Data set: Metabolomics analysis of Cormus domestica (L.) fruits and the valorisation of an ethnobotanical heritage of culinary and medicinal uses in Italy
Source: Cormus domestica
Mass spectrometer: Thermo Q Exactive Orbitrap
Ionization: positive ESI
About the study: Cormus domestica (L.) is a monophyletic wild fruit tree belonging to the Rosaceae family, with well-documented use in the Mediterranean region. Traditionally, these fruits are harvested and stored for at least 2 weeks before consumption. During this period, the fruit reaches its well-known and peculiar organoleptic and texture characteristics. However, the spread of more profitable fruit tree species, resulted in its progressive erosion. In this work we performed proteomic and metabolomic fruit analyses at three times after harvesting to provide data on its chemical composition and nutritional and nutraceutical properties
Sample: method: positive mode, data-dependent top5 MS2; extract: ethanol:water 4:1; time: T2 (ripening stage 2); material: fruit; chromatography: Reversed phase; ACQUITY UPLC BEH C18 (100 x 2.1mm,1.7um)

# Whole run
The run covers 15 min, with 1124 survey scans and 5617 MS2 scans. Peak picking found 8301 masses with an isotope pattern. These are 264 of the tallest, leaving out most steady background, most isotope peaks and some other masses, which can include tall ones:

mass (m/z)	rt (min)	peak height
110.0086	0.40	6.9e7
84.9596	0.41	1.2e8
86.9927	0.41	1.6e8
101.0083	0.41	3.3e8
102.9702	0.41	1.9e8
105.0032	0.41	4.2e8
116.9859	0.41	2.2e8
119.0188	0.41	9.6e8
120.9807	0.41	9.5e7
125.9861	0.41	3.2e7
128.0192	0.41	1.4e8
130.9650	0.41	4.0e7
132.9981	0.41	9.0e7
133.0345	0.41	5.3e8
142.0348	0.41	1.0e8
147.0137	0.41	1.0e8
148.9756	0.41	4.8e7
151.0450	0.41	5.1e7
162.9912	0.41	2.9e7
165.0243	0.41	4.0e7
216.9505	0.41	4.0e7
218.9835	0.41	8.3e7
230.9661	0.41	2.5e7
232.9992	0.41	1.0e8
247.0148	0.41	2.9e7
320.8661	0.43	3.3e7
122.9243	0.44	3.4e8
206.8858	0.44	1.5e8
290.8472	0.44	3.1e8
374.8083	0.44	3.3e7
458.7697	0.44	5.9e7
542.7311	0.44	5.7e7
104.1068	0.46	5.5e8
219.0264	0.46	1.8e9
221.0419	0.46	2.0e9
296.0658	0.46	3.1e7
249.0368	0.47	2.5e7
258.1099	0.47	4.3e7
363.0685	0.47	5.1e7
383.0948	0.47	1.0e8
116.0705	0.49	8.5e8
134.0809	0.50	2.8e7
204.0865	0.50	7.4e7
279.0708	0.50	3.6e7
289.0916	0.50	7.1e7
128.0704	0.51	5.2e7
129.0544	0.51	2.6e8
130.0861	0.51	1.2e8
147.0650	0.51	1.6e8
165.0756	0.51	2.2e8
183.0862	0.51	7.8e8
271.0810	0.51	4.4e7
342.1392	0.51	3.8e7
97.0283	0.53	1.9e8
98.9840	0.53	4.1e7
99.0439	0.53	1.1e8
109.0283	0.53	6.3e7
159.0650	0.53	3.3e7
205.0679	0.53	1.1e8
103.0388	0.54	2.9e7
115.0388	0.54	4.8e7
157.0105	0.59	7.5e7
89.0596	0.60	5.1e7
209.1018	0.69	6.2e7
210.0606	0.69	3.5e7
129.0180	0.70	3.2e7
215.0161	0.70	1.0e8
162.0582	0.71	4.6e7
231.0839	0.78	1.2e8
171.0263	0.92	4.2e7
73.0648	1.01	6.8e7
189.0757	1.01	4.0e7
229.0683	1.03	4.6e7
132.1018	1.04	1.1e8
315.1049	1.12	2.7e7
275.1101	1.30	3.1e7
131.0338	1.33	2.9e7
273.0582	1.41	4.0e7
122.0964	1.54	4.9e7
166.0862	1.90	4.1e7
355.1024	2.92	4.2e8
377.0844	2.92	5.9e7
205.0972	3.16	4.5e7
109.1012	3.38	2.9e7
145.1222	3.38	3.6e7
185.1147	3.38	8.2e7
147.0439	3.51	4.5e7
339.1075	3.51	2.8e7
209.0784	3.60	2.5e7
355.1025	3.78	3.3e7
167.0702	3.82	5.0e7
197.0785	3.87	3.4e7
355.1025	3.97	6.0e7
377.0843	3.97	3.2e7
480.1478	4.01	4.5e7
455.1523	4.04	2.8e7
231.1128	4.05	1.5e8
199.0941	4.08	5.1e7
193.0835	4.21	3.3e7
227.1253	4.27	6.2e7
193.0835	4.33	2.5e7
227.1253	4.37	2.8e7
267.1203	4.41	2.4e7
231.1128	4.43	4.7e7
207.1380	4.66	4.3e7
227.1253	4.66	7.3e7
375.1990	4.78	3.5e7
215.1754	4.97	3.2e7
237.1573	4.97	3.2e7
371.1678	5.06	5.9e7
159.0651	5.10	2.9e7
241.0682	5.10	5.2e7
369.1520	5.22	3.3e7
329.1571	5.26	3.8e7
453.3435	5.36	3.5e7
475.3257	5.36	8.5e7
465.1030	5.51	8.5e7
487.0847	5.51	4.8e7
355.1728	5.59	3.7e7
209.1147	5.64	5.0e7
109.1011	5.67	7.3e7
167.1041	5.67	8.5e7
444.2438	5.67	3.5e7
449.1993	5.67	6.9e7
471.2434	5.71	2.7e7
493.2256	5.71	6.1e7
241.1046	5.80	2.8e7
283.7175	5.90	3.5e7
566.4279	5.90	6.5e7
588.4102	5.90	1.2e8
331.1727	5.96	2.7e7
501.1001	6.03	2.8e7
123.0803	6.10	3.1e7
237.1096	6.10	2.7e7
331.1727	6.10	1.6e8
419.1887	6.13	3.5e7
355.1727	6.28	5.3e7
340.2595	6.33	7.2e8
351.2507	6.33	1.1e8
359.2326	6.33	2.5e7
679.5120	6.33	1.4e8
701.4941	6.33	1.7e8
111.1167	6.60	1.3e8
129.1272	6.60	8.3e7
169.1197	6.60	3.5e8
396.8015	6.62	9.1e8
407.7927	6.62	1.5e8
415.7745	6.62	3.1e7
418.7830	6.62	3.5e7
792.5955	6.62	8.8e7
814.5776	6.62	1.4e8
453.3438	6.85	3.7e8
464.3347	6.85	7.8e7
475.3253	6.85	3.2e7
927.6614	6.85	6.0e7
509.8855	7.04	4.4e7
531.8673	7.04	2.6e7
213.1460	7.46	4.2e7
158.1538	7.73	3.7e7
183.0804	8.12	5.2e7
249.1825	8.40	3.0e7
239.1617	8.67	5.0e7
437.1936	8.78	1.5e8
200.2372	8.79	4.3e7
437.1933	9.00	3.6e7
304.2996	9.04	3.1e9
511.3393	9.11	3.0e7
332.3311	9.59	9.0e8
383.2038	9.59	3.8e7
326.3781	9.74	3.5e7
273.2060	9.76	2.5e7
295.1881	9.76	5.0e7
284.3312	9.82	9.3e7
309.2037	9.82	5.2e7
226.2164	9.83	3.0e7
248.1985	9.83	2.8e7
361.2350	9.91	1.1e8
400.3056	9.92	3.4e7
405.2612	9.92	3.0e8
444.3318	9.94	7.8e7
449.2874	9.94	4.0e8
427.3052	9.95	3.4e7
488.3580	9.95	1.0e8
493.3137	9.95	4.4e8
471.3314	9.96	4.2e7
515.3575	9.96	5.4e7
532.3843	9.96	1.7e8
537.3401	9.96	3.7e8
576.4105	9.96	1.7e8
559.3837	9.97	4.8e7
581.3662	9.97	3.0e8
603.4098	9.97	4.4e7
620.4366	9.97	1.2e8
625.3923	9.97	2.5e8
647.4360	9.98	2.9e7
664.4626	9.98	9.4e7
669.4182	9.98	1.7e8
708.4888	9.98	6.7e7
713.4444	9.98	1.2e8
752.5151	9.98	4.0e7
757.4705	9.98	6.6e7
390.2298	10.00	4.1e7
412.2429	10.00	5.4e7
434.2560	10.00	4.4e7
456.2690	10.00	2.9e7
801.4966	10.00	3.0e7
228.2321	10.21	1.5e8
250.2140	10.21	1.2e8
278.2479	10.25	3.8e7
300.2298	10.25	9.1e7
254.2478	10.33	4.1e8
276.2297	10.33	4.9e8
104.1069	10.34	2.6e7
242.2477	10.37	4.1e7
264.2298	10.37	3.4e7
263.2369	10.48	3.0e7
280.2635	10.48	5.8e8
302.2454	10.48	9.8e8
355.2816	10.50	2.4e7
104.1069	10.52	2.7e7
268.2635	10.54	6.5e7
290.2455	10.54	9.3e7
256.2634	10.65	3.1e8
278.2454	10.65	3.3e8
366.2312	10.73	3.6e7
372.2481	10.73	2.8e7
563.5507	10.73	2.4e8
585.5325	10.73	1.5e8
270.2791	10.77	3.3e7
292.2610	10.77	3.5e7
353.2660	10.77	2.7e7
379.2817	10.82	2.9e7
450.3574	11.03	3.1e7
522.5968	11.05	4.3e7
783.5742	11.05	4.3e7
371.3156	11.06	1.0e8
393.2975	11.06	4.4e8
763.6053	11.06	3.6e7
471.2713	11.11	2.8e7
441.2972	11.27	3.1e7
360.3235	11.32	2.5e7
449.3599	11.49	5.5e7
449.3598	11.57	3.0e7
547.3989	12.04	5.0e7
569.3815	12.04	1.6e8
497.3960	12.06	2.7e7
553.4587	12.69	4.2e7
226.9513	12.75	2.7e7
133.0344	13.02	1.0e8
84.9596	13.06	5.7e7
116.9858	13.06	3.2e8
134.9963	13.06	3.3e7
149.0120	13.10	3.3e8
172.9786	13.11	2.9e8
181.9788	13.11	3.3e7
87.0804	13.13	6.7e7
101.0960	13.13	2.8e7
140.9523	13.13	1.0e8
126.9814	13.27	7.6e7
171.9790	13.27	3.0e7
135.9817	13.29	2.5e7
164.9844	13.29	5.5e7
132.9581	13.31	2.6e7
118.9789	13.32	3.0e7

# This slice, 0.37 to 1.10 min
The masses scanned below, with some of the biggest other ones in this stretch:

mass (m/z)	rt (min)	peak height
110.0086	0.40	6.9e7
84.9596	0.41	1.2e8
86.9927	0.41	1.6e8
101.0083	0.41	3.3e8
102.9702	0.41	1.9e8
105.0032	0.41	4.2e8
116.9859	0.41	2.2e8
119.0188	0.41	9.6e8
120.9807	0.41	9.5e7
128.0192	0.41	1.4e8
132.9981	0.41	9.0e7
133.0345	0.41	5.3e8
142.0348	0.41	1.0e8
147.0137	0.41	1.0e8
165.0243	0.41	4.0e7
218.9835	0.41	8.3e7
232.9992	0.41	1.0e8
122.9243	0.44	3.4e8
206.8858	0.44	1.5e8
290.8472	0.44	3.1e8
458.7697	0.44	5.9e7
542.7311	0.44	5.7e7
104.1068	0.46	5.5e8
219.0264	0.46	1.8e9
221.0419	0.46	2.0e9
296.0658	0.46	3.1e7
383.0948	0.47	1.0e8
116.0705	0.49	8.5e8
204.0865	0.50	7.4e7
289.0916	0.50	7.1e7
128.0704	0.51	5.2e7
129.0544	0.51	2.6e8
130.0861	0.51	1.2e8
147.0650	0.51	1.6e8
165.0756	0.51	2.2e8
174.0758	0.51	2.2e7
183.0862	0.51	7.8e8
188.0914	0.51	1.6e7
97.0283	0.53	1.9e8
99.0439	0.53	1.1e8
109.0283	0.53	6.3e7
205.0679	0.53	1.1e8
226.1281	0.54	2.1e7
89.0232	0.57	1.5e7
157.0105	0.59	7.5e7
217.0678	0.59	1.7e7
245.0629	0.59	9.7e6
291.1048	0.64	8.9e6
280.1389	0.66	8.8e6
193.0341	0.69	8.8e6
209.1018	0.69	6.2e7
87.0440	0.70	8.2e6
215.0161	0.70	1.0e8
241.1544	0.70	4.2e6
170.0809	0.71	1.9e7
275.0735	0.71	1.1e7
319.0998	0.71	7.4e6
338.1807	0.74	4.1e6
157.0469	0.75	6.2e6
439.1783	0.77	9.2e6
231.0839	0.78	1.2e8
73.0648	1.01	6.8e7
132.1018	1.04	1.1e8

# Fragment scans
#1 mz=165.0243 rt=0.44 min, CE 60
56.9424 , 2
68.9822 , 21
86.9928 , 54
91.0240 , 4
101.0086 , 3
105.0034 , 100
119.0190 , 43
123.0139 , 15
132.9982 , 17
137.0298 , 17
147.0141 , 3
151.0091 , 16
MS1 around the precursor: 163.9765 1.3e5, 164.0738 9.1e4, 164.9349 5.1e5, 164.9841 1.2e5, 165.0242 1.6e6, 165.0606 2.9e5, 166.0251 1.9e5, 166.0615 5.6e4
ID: Likely magnesium adduct ion: MgC3H9O6+. Estimated probability 0.93.

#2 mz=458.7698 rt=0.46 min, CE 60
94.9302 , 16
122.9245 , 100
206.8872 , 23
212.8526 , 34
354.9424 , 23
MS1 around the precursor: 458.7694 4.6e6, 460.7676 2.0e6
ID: Likely inorganic or metal-containing ion. Estimated probability 0.65.

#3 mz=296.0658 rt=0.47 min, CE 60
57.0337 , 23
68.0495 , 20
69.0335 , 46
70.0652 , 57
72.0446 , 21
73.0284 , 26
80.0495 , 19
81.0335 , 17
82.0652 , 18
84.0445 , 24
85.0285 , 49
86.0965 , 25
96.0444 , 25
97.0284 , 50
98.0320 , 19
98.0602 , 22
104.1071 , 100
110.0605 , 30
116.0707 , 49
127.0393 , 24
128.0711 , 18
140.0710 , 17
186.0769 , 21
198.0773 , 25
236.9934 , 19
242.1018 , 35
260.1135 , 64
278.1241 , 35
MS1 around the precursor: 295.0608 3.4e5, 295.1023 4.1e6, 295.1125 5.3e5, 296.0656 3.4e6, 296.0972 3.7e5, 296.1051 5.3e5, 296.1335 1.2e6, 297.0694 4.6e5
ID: Likely Glycero-3-phosphocholine, C[N+](C)(C)CCOP(=O)([O-])OCC(O)CO (C8H20NO6P, [M+K]+). Estimated probability 0.89. Class: Glycerophospholipids. A better scan would help confirm this.
Assigned peaks: 236.9934 = C5H11KO6P+ (C3H9N lost); 140.0710 = C7H10NO2+; 128.0711 = C6H10NO2+; 127.0393 = C6H7O3+; 116.0707 = C5H10NO2+; 110.0605 = C6H8NO+; 104.1071 = C5H14NO+ choline; 98.0602 = C5H8NO+; 97.0284 = C5H5O2+; 96.0444 = C5H6NO+; 86.0965 = C5H12N+; 85.0285 = C4H5O2+; 84.0445 = C4H6NO+; 82.0652 = C5H8N+; 81.0335 = C5H5O+; 80.0495 = C5H6N+; 73.0284 = C3H5O2+; 72.0446 = C3H6NO+; 70.0652 = C4H8N+; 69.0335 = C4H5O+; 68.0495 = C4H6N+; 57.0337 = C3H5O+
Possible structures for C8H20NO6P [M+K]+ (probability): Glycero-3-phosphocholine, C[N+](C)(C)CCOP(=O)([O-])OCC(O)CO (0.89); something else (0.11)

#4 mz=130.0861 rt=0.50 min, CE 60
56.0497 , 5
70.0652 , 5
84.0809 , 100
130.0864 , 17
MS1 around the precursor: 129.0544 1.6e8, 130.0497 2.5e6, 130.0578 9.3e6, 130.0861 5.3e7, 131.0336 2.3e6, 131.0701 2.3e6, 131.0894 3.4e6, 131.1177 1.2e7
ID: [M+H]+ of C6H11NO2; best candidate, uncertain: Pipecolic acid, O=C(O)C1CCCCN1. Estimated probability 0.61. Class: Carboxylic acids and derivatives.
Assigned peaks: 130.0864 = precursor; 84.0809 = C5H10N+ (CH2O2 lost); 70.0652 = C4H8N+ (C2H4O2 lost); 56.0497 = C3H6N+ (C3H6O2 lost)
Possible structures for C6H11NO2 [M+H]+ (probability): Pipecolic acid, O=C(O)C1CCCCN1 (0.61); something else (0.39)

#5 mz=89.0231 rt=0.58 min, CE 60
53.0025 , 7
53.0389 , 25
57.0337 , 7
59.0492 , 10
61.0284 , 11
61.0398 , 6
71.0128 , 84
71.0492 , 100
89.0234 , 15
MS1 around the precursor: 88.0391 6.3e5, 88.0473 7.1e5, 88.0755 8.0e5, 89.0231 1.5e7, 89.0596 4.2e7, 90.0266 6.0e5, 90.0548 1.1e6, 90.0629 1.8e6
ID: Ion C3H5O3+, likely [M+H]+ of C3H4O3; structure open. The spectrum may be mixed.

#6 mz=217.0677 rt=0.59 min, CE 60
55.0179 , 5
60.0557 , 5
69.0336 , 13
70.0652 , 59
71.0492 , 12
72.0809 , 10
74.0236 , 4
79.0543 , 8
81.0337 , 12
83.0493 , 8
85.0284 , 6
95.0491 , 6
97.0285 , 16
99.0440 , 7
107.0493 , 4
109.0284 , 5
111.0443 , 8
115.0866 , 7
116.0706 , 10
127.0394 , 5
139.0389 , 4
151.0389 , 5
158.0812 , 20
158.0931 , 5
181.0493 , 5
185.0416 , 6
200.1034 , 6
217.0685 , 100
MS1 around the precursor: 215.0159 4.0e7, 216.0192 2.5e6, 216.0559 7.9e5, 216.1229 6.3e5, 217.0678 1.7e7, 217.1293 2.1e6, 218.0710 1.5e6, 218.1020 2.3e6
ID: By mass alone: 107.0493 C7H7O+, 81.0337 C5H5O+, 79.0543 C6H7+, 74.0236 C2H4NO2+, 71.0492 C4H7O+, 70.0652 C4H8N+, 55.0179 C3H3O+. Often a marker: 70.0652 (proline immonium); isomers are possible.

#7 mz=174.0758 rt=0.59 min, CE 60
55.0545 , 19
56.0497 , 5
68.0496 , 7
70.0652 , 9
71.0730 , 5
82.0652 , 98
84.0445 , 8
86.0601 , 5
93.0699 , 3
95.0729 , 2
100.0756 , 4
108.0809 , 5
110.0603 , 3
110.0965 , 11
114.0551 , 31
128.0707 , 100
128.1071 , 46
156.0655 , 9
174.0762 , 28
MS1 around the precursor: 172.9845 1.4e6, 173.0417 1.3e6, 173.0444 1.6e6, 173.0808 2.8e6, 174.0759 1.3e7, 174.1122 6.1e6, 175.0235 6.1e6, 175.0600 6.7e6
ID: Ion C7H12NO4+, likely [M+H]+ of C7H11NO4; structure open. Estimated probability 0.80.
Assigned peaks: 174.0762 = precursor; 156.0655 = C7H10NO3+ (H2O lost); 128.0707 = C6H10NO2+ (CH2O2 lost); 114.0551 = C5H8NO2+ (C2H4O2 lost); 86.0601 = C4H8NO+ (C3H4O3 lost); 84.0445 = C4H6NO+ (C3H6O3 lost); 82.0652 = C5H8N+ (C2H4O4 lost); 70.0652 = C4H8N+ (C3H4O4 lost); 68.0496 = C4H6N+ (C3H6O4 lost); 56.0497 = C3H6N+ (C4H6O4 lost); 55.0545 = C4H7+ (C3H5NO4 lost)

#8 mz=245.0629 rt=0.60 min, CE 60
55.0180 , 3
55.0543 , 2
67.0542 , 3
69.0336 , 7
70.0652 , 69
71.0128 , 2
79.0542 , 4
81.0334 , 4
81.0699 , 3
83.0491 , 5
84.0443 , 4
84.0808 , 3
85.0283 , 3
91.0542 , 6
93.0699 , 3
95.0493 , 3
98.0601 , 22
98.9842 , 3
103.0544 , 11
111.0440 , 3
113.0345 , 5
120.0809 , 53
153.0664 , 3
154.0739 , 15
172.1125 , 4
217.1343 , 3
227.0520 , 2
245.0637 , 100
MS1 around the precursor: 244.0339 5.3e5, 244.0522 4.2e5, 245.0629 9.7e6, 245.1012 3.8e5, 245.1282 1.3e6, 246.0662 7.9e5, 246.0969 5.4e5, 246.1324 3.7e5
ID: By mass alone: 113.0345 C4H5N2O2+, 103.0544 C8H7+, 98.0601 C5H8NO+, 91.0542 C7H7+, 85.0283 C4H5O2+, 84.0443 C4H6NO+, 83.0491 C5H7O+, 81.0334 C5H5O+, 79.0542 C6H7+, 70.0652 C4H8N+, 69.0336 C4H5O+. Often a marker: 70.0652 (proline immonium); isomers are possible.

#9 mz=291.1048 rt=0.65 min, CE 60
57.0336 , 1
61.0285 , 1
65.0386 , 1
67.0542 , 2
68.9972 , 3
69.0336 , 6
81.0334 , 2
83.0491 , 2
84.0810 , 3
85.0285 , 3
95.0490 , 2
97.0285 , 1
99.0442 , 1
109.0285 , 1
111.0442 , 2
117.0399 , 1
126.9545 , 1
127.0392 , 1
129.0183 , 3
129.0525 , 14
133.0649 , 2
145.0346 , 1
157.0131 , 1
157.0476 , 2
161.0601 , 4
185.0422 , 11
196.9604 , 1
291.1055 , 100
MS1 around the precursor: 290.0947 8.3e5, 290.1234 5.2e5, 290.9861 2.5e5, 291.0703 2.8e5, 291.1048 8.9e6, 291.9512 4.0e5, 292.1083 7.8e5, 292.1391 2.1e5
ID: Losses from the precursor: C6H10O5 to 129.0525. By mass alone: 127.0392 C6H7O3+, 111.0442 C6H7O2+, 109.0285 C6H5O2+, 99.0442 C5H7O2+, 97.0285 C5H5O2+, 95.0490 C6H7O+, 85.0285 C4H5O2+, 84.0810 C5H10N+, 83.0491 C5H7O+, 81.0334 C5H5O+, 69.0336 C4H5O+, 67.0542 C5H7+, 65.0386 C5H5+, 61.0285 C2H5O2+, 57.0336 C3H5O+. Often a marker: 84.0810 (lysine or pipecolate immonium); isomers are possible.

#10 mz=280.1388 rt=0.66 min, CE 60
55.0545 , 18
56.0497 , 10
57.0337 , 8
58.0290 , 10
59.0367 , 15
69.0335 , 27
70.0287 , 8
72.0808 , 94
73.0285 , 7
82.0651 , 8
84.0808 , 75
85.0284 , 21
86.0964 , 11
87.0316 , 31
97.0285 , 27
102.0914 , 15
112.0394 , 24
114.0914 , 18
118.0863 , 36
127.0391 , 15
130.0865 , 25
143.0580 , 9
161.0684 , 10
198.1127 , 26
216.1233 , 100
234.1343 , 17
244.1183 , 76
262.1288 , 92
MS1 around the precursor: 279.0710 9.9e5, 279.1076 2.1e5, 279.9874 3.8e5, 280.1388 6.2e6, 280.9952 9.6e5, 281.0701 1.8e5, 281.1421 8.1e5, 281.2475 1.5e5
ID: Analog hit: a known compound | CC(C)(C)C(N)C(=O)OCC(=O)C(O)C(O)C(O)CO | [M+H]+ | delta -14.0157 | -CH2. (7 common, 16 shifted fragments) So [M+H]+ of C11H21NO7. The formula is firmer than the structure.
Assigned peaks: 262.1288 = C11H20NO6+ (H2O lost); 244.1183 = C11H18NO5+ (2 H2O lost); 234.1343 = C10H20NO5+ (CH2O2 lost); 216.1233 = C10H18NO4+ (CH2O2 + H2O lost); 198.1127 = C10H16NO3+; 130.0865 = C6H12NO2+ (C5H10O5 lost); 118.0863 = C5H12NO2+ (C6H10O5 lost); 114.0914 = C6H12NO+ (C5H10O6 lost); 102.0914 = C5H12NO+ (C6H10O6 lost); 97.0285 = C5H5O2+; 86.0964 = C5H12N+ (C6H10O7 lost); 85.0284 = C4H5O2+ (C7H17NO5 lost); 84.0808 = C5H10N+ (C6H12O7 lost); 72.0808 = C4H10N+; 55.0545 = C4H7+

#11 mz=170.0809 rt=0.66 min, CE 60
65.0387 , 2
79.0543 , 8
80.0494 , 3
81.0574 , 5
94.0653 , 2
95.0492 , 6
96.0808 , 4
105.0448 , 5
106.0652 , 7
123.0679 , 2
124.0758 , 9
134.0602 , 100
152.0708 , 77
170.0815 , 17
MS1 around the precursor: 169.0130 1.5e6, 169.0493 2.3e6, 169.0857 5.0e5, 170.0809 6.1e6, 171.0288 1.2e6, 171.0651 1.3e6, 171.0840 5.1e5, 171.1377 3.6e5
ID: Putatively pyridoxine (C8H11NO3, [M+H]+): c1(C)ncc(CO)c(CO)c1O. Class: Organoheterocyclic compounds > Pyridines and derivatives.
Assigned peaks: 170.0815 = precursor; 152.0708 = C8H10NO2+ (H2O lost); 134.0602 = C8H8NO+ (2 H2O lost); 124.0758 = C7H10NO+ (CH2O2 lost); 106.0652 = C7H8N+ (CH2O2 + H2O lost); 96.0808 = C6H10N+ (C2H2O3 lost); 94.0653 = C6H8N+ (C2H4O3 lost); 80.0494 = C5H6N+ (C3H6O3 lost); 79.0543 = C6H7+ (C2H5NO3 lost)

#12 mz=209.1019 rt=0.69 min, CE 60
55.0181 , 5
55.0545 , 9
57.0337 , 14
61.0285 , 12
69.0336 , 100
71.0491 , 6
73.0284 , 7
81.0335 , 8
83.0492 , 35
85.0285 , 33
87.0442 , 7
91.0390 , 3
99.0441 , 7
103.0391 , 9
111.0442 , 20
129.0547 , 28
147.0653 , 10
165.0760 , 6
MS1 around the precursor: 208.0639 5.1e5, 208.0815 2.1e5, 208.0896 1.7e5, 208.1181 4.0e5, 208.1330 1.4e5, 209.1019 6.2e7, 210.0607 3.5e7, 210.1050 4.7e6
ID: Ion C8H17O6+, likely [M+H]+ of C8H16O6; structure open. Estimated probability 0.71.
Assigned peaks: 165.0760 = C6H13O5+ (C2H4O lost); 147.0653 = C6H11O4+ (C2H6O2 lost); 129.0547 = C6H9O3+; 111.0442 = C6H7O2+; 103.0391 = C4H7O3+ (C4H10O3 lost); 99.0441 = C5H7O2+; 87.0442 = C4H7O2+ (C4H10O4 lost); 85.0285 = C4H5O2+; 83.0492 = C5H7O+; 81.0335 = C5H5O+; 73.0284 = C3H5O2+ (C5H12O4 lost); 71.0491 = C4H7O+ (C4H10O5 lost); 69.0336 = C4H5O+; 61.0285 = C2H5O2+ (C6H12O4 lost); 57.0337 = C3H5O+ (C5H12O5 lost); 55.0545 = C4H7+ (C4H10O6 lost); 55.0181 = C3H3O+
Possible structures (probability): 6-ethenoxyhexane-1,2,3,4,5-pentol, C=COCC(O)C(O)C(O)C(O)CO as [M+H]+ (0.42); 6-(1-hydroxyethoxy)hexane-1,2,3,4,5-pentol, CC(O)OCC(O)C(O)C(O)C(O)CO as [M+H-H2O]+ (0.09); CC1OCC(O)C(C(O)C(O)CO)O1 as [M+H]+ (0.08); something else (0.41)

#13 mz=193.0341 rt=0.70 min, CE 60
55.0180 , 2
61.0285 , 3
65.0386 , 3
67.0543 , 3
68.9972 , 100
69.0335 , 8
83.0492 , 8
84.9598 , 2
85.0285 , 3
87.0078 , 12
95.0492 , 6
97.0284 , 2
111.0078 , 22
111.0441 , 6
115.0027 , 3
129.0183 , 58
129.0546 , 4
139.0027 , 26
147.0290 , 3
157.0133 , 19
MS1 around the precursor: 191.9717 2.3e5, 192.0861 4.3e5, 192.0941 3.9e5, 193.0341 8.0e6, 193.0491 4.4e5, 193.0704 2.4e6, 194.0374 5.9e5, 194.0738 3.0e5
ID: Level 3: C6H8O7 | [M+H]+ | Citric acid or isomer | O=C(O)CC(O)(CC(=O)O)C(=O)O. Class: Organic acids and derivatives / Carboxylic acids and derivatives.
Assigned peaks: 129.0183 = C5H5O4+ (CH2O2 + H2O lost); 115.0027 = C4H3O4+ (C2H6O3 lost); 111.0078 = C5H3O3+; 87.0078 = C3H3O3+ (C3H6O4 lost); 68.9972 = C3HO2+ (C3H8O5 lost)

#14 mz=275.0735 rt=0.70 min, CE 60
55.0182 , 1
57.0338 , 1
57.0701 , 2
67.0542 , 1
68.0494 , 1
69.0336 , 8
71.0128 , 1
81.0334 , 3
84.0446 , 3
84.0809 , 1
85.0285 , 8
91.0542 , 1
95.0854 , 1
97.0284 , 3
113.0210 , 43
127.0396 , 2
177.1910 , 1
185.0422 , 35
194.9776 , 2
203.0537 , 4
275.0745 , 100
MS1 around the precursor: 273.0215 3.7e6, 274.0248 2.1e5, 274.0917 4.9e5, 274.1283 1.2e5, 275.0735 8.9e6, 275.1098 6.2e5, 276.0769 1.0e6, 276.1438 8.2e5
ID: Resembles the [M+Na]+ spectrum of 3-[4-methoxy-2-[(2S,3R,4S,5S,6R)-3,4,5-trihydroxy-6-(hydroxymethyl)oxan-2-yl]oxyphenyl]prop-2-enoic acid (COc1ccc(C=CC(=O)O)c(OC2OC(CO)C(O)C(O)C2O)c1, m/z 379.1000); the precursor differs by -C7H4O. (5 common, 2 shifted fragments) So [M+Na]+ of C9H16O8. The formula is firmer than the structure.
Assigned peaks: 275.0745 = precursor; 203.0537 = C6H12NaO6+ (C3H4O2 lost); 185.0422 = C6H10NaO5+ (C3H6O3 lost); 127.0396 = C6H7O3+; 113.0210 = C3H6NaO3+ (C6H10O5 lost); 97.0284 = C5H5O2+; 85.0285 = C4H5O2+ (C5H11NaO6 lost); 69.0336 = C4H5O+

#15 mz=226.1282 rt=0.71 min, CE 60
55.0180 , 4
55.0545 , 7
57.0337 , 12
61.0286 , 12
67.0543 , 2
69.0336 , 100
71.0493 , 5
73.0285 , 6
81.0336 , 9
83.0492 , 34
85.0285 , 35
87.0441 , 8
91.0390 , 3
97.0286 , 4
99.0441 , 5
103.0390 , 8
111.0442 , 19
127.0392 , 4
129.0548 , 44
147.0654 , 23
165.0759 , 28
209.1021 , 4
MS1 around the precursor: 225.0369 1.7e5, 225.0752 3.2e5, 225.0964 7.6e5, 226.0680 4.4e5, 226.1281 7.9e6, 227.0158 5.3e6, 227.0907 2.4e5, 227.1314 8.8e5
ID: Composition C8H20NO6+; not identified further. Estimated probability 1.00.
Assigned peaks: 165.0759 = C6H13O5+ (C2H7NO lost); 147.0654 = C6H11O4+; 129.0548 = C6H9O3+; 111.0442 = C6H7O2+; 103.0390 = C4H7O3+; 99.0441 = C5H7O2+; 87.0441 = C4H7O2+; 85.0285 = C4H5O2+; 83.0492 = C5H7O+; 81.0336 = C5H5O+; 73.0285 = C3H5O2+; 71.0493 = C4H7O+; 69.0336 = C4H5O+; 61.0286 = C2H5O2+ (C6H15NO4 lost); 57.0337 = C3H5O+; 55.0545 = C4H7+; 55.0180 = C3H3O+

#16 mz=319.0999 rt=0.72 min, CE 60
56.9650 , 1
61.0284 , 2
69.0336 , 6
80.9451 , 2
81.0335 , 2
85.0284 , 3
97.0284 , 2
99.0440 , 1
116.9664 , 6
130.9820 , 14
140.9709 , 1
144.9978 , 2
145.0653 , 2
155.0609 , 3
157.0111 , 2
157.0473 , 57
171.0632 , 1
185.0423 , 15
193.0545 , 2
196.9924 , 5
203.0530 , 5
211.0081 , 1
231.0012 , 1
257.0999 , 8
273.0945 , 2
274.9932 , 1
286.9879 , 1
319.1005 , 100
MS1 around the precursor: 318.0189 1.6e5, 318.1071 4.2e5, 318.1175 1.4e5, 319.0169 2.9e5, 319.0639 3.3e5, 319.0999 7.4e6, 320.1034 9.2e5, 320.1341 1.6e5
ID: Ion C11H20NaO9+, likely [M+Na]+ of C11H20O9; structure open. Estimated probability 0.96.
Assigned peaks: 319.1005 = precursor; 257.0999 = C10H18NaO6+ (CH2O3 lost); 203.0530 = C6H12NaO6+ (C5H8O3 lost); 185.0423 = C6H10NaO5+ (C5H10O4 lost); 157.0473 = C5H10NaO4+ (C6H10O5 lost); 85.0284 = C4H5O2+; 69.0336 = C4H5O+

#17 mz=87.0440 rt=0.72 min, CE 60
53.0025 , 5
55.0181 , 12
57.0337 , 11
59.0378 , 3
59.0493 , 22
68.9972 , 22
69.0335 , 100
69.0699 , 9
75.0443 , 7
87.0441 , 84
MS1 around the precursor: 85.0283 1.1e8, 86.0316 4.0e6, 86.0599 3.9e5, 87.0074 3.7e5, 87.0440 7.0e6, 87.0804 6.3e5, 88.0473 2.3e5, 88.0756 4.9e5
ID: Composition C4H7O2+; not identified further. Estimated probability 1.00.
Assigned peaks: 87.0441 = precursor; 69.0335 = C4H5O+ (H2O lost); 59.0493 = C3H7O+ (CO lost); 57.0337 = C3H5O+ (CH2O lost); 55.0181 = C3H3O+ (CH4O lost); 53.0025 = C3HO+

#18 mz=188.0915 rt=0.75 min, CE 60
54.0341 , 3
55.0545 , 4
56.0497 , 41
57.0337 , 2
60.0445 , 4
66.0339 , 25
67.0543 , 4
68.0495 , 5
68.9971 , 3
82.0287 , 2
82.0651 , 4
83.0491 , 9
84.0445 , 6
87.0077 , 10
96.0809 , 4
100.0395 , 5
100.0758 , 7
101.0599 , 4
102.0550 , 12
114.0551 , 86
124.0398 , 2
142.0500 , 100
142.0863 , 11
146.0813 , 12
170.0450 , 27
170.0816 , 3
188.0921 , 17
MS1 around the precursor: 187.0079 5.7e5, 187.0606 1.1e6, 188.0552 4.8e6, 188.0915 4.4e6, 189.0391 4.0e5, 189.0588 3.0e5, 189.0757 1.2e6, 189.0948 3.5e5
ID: Ion C8H14NO4+, likely [M+H]+ of C8H13NO4; structure open. Estimated probability 0.73. The spectrum may be mixed.
Assigned peaks: 188.0921 = precursor; 146.0813 = C6H12NO3+ (C2H2O lost); 142.0863 = C7H12NO2+ (CH2O2 lost); 142.0500 = C6H8NO3+ (C2H6O lost); 114.0551 = C5H8NO2+ (C3H6O2 lost); 102.0550 = C4H8NO2+ (C4H6O2 lost); 101.0599 = C5H9O2+ (C3H5NO2 lost); 100.0758 = C5H10NO+ (C3H4O3 lost); 100.0395 = C4H6NO2+ (C4H8O2 lost); 96.0809 = C6H10N+ (C2H4O4 lost); 87.0077 = C3H3O3+ (C5H11NO lost); 84.0445 = C4H6NO+ (C4H8O3 lost); 83.0491 = C5H7O+ (C3H7NO3 lost); 68.0495 = C4H6N+ (C4H8O4 lost); 66.0339 = C4H4N+ (C4H10O4 lost); 60.0445 = C2H6NO+ (C6H8O3 lost); 56.0497 = C3H6N+ (C5H8O4 lost)

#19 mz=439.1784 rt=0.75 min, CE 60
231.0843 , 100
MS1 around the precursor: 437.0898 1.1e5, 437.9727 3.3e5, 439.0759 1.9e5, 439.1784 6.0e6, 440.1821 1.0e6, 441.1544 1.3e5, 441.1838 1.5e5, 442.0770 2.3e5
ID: Comes out with scan 12, and the two masses fit one molecule, C8H16O6, as [M+H]+ there and [2M+Na]+ here. So this ion is probably C16H32NaO12+.
Assigned peaks: 231.0843 = C8H16NaO6+

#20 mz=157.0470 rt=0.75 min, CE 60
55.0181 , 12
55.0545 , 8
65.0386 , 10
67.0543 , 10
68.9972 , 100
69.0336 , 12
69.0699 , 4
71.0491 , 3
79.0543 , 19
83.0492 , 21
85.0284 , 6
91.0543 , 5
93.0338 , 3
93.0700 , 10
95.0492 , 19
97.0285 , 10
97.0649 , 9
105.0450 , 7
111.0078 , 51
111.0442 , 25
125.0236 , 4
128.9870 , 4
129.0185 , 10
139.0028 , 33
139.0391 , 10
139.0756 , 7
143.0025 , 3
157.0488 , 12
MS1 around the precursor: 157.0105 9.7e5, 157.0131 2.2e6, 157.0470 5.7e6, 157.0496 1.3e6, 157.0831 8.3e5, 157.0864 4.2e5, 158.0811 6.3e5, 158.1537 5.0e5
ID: Composition C5H10NaO4+; not identified further. Another ion of the same compound would help confirm this. The spectrum may be mixed.

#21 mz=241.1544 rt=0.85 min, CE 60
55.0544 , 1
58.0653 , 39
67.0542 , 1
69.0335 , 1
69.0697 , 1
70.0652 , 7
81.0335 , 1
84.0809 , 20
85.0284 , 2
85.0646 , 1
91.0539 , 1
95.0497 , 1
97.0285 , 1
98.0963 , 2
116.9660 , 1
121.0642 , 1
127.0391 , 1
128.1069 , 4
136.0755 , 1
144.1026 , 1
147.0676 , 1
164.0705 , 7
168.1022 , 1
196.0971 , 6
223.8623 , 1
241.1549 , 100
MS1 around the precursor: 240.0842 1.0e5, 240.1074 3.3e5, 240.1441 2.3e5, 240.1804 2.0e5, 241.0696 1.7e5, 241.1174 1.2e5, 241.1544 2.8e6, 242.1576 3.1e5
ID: Composition C12H21N2O3+; not identified further. Estimated probability 1.00. Class: Carboxylic acids and derivatives.
Assigned peaks: 241.1549 = precursor; 196.0971 = C10H14NO3+ (C2H7N lost); 164.0705 = C9H10NO2+; 128.1069 = C7H14NO+ (C5H7NO2 lost); 98.0963 = C6H12N+ (C6H9NO3 lost); 85.0284 = C4H5O2+ (C8H16N2O lost); 84.0809 = C5H10N+ (C7H11NO3 lost); 70.0652 = C4H8N+ (C8H13NO3 lost); 58.0653 = C3H8N+ (C9H13NO3 lost)

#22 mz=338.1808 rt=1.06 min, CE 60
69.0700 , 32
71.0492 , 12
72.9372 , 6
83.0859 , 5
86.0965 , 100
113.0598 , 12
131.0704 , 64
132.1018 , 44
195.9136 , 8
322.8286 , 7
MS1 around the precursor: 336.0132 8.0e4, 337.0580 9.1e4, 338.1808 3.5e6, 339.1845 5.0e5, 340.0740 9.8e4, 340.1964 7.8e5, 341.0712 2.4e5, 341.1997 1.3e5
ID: Best ion formula, uncertain: C14H28NO8+. Estimated probability 0.72.
Assigned peaks: 132.1018 = C6H14NO2+; 131.0704 = C6H11O3+; 113.0598 = C6H9O2+; 86.0965 = C5H12N+; 83.0859 = C6H11+; 71.0492 = C4H7O+; 69.0700 = C5H9+

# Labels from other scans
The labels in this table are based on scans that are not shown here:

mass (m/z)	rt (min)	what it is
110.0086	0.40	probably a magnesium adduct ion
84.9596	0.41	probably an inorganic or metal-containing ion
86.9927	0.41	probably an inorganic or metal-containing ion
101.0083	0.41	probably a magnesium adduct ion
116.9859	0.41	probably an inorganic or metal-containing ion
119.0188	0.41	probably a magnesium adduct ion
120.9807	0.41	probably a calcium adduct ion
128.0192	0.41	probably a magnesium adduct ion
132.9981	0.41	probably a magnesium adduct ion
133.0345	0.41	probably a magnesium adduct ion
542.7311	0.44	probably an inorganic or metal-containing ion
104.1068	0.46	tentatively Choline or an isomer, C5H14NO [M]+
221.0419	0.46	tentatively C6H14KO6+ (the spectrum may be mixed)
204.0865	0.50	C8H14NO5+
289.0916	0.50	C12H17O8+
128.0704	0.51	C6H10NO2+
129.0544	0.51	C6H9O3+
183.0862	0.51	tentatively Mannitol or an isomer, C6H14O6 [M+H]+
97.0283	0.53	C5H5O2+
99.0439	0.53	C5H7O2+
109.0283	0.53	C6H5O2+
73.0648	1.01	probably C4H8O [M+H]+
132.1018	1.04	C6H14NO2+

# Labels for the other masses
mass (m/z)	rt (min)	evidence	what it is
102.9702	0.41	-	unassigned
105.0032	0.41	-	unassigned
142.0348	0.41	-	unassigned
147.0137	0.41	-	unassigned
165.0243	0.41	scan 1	probably a magnesium adduct ion
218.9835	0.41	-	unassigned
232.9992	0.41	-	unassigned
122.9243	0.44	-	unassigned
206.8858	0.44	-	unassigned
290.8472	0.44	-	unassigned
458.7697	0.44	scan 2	probably an inorganic or metal-containing ion
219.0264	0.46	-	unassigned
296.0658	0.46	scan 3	likely Glycero-3-phosphocholine, C8H20NO6P [M+K]+
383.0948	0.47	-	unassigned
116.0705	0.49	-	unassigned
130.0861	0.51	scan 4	tentatively Pipecolic acid, C6H11NO2 [M+H]+
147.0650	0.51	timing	probably [M+H-2H2O]+ of the molecule that gives 183.0862 (tentatively Mannitol or an isomer)
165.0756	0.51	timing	probably [M+H-H2O]+ of the molecule that gives 183.0862 (tentatively Mannitol or an isomer)
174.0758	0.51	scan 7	probably C7H11NO4 [M+H]+
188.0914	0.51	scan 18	probably C8H13NO4 [M+H]+ (the spectrum may be mixed)
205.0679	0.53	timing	probably [M+Na]+ of the molecule that gives 183.0862 (tentatively Mannitol or an isomer)
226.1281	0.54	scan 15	C8H20NO6+
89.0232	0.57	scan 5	probably C3H4O3 [M+H]+ (the spectrum may be mixed)
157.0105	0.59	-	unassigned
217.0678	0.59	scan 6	unassigned
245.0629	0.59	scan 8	unassigned
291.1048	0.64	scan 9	unassigned
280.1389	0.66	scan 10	probably C11H21NO7 [M+H]+
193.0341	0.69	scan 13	tentatively Citric acid or an isomer, C6H8O7 [M+H]+
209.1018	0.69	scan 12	probably C8H16O6 [M+H]+
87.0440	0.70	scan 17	C4H7O2+
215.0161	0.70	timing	probably [M+Na]+ of the molecule that gives 193.0341 (tentatively Citric acid or an isomer)
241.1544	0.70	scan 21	C12H21N2O3+
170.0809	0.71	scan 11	putatively pyridoxine, C8H11NO3 [M+H]+
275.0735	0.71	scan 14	probably C9H16O8 [M+Na]+
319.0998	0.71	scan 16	probably C11H20O9 [M+Na]+
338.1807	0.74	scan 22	tentatively C14H28NO8+
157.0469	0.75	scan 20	probably C5H10NaO4+ (the spectrum may be mixed)
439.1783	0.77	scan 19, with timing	probably [2M+Na]+ of the molecule that gives 209.1018 (C8H16O6)
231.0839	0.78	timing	probably [M+Na]+ of the molecule that gives 209.1018 (C8H16O6)

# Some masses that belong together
- At 0.51 min, 4 masses probably come from one molecule, tentatively Mannitol or an isomer (C6H14O6): 183.0862 [M+H]+, 205.0679 [M+Na]+, 165.0756 [M+H-H2O]+ and 147.0650 [M+H-2H2O]+.
- At 0.69 min, 2 masses probably come from one molecule, tentatively Citric acid or an isomer (C6H8O7): 193.0341 [M+H]+ and 215.0161 [M+Na]+.
- At 0.69 min, 3 masses probably come from one molecule, C8H16O6: 209.1018 [M+H]+, 231.0839 [M+Na]+ and 439.1783 [2M+Na]+.